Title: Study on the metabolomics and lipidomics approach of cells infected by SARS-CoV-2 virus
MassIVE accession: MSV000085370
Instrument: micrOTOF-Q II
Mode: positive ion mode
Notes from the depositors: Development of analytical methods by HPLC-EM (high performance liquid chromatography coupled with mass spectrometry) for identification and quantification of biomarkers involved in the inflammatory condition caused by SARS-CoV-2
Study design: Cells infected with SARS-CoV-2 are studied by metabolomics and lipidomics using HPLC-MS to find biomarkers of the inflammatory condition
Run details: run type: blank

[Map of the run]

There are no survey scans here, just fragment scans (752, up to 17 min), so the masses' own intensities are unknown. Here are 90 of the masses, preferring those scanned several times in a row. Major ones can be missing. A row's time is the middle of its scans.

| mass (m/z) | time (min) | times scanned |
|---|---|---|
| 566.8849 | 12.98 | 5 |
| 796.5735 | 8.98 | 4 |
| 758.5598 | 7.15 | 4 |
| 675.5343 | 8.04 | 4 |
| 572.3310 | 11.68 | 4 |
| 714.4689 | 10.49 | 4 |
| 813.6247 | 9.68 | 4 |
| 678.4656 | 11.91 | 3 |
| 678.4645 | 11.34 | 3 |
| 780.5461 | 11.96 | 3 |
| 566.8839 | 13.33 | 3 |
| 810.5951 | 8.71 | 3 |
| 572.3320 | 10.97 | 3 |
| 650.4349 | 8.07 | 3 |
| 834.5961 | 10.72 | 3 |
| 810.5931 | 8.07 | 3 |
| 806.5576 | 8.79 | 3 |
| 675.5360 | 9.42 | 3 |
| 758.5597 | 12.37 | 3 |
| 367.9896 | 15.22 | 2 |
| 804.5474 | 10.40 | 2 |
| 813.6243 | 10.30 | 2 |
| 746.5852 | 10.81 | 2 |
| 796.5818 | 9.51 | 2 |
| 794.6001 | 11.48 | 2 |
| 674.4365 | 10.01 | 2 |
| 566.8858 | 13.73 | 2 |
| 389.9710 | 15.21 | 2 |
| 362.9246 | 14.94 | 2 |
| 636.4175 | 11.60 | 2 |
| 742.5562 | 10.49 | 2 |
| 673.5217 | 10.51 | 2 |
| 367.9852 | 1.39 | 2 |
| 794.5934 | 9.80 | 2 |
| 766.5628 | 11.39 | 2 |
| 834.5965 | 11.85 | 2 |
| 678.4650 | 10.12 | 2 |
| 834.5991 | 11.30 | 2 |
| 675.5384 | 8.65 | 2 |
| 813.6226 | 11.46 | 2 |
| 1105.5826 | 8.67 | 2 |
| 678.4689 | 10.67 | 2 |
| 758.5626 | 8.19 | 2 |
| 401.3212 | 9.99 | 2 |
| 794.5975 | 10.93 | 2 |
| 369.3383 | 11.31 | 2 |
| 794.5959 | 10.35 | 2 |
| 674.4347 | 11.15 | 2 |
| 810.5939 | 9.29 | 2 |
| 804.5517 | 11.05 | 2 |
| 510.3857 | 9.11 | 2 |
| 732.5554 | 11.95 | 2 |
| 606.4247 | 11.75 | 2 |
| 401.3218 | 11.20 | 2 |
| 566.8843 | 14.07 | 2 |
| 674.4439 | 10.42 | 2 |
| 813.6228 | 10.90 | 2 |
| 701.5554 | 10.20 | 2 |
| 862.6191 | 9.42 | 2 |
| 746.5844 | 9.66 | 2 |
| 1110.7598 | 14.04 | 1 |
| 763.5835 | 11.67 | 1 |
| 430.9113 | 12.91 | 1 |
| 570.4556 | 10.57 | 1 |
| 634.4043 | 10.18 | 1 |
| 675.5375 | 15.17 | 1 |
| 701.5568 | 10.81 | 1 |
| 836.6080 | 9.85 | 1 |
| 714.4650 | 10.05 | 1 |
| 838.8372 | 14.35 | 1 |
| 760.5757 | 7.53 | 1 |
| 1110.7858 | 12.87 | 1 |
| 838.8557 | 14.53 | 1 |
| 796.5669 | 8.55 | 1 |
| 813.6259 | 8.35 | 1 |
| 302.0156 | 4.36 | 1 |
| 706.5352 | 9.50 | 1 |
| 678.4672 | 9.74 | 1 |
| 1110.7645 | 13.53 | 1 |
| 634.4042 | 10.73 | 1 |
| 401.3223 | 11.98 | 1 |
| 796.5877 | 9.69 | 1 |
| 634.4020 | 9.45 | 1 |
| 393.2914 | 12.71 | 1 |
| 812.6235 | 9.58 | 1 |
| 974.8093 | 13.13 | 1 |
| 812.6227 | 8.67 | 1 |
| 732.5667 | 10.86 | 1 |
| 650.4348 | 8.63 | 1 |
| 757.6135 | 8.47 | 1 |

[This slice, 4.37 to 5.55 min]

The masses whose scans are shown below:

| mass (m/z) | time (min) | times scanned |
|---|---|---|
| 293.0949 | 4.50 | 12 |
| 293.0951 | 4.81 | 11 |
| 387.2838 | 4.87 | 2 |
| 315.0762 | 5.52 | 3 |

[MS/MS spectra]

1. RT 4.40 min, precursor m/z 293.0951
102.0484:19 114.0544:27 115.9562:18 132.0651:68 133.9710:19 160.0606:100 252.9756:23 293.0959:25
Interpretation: EDTA, O=C(O)CN(CCN(CC(=O)O)CC(=O)O)CC(=O)O; C10H16N2O8, [M+H]+. No standard was run.

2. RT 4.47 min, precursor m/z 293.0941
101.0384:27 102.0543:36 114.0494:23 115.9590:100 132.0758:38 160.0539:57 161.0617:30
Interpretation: Ion formula C10H17N2O8+; adduct and structure open. This scan alone may not settle the call. Much of the strong signal is not assigned to this ion.

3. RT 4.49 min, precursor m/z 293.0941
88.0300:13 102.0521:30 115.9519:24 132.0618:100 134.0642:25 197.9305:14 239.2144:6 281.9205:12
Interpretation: Ion formula C10H17N2O8+; adduct and structure open. This scan alone may not settle the call.

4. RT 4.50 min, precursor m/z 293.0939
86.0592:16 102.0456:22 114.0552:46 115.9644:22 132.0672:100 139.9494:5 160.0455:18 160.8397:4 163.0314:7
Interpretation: C10H17N2O8+; most likely C10H16N2O8 as [M+H]+. No structure assigned. Estimated probability 0.94.
Peak formulas, by exact mass: 132.0672 C8H8N2+•; 114.0552 C5H8NO2+; 102.0456 C8H6+•; 86.0592 C4H8NO+

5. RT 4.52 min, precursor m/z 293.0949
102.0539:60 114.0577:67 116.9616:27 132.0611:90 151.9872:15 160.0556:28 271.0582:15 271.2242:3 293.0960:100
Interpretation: Ion formula C10H17N2O8+; adduct and structure open. This scan alone may not settle the call. Much of the strong signal is not assigned to this ion.

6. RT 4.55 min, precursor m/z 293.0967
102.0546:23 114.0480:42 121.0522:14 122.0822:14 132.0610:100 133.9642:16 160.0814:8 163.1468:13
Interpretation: Likely EDTA, O=C(O)CN(CCN(CC(=O)O)CC(=O)O)CC(=O)O (C10H16N2O8, [M+H]+). Much of the strong signal is not assigned to this ion.

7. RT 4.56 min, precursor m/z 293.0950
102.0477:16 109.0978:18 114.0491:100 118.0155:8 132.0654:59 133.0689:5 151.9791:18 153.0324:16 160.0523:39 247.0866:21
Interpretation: Ion formula C10H17N2O8+; adduct and structure open. This scan alone may not settle the call.

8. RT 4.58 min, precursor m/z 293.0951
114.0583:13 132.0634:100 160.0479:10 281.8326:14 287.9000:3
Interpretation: Ion formula C10H17N2O8+; adduct and structure open. This scan alone may not settle the call.

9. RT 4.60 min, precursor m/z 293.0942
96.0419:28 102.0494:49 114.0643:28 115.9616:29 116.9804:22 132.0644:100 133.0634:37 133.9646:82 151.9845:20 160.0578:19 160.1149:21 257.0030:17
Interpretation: [M+H]+ of C10H16N2O8; best candidate, uncertain: EDTA, O=C(O)CN(CCN(CC(=O)O)CC(=O)O)CC(=O)O.

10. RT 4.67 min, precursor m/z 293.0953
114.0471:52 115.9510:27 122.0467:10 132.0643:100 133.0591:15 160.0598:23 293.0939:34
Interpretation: Likely EDTA, O=C(O)CN(CCN(CC(=O)O)CC(=O)O)CC(=O)O (C10H16N2O8, [M+H]+). Estimated probability 0.80. Class: Carboxylic acids and derivatives. This scan alone may not settle the call.
Peak formulas, by exact mass: 293.0939 C10H17N2O8+ precursor; 160.0598 C6H10NO4+ (piece *CCN(CC(=O)O)CC(=O)O); 133.0591 C4H9N2O3+; 132.0643 C5H10NO3+
Possible structures for C10H16N2O8 [M+H]+ (probability): EDTA, O=C(O)CN(CCN(CC(=O)O)CC(=O)O)CC(=O)O 0.80; other 0.20

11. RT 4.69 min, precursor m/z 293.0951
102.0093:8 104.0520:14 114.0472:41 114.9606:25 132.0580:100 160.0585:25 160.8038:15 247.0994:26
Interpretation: Ion formula C10H17N2O8+; adduct and structure open. This scan alone may not settle the call.

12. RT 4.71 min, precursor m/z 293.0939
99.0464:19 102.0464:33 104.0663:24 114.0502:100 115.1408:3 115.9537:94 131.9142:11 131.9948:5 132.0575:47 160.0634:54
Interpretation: Tentative composition C10H17N2O8+. This scan alone may not settle the call. Much of the strong signal is not assigned to this ion.

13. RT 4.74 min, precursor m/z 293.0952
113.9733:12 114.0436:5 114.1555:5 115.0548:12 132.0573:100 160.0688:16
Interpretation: Tentative composition C10H17N2O8+. This scan alone may not settle the call.

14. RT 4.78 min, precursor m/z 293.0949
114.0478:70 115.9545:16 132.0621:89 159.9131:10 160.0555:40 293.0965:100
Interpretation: Tentative composition C10H17N2O8+. This scan alone may not settle the call.

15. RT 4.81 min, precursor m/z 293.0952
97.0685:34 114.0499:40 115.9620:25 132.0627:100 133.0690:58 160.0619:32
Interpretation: Ion formula C10H17N2O8+; adduct and structure open. This scan alone may not settle the call.

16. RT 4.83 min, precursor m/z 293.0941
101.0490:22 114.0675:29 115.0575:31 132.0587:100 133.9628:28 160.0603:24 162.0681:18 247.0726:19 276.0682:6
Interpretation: Tentative composition C10H17N2O8+. This scan alone may not settle the call. Much of the strong signal is not assigned to this ion.

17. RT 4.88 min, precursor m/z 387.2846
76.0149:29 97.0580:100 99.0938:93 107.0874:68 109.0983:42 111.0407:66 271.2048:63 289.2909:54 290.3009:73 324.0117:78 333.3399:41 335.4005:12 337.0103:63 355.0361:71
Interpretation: Tentative composition C25H39O3+. This scan alone may not settle the call. Much of the strong signal is not assigned to this ion.

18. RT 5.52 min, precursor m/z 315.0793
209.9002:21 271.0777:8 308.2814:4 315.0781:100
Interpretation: Tentative composition C10H16N2NaO8+. This ion alone may not settle the call.

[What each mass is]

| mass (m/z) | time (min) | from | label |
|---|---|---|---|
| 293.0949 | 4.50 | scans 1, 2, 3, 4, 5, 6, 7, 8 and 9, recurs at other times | likely EDTA, C10H16N2O8 [M+H]+, usually a lab contaminant (perhaps background, or a peak's tail) |
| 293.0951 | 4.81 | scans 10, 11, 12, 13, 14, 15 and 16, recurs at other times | likely EDTA, C10H16N2O8 [M+H]+, usually a lab contaminant (perhaps background, or a peak's tail) |
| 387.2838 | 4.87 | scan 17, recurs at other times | tentatively C25H39O3+ (the spectrum may be mixed) (perhaps background, or a peak's tail) |
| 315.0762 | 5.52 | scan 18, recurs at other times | tentatively C10H16N2NaO8+ (perhaps background, or a peak's tail) |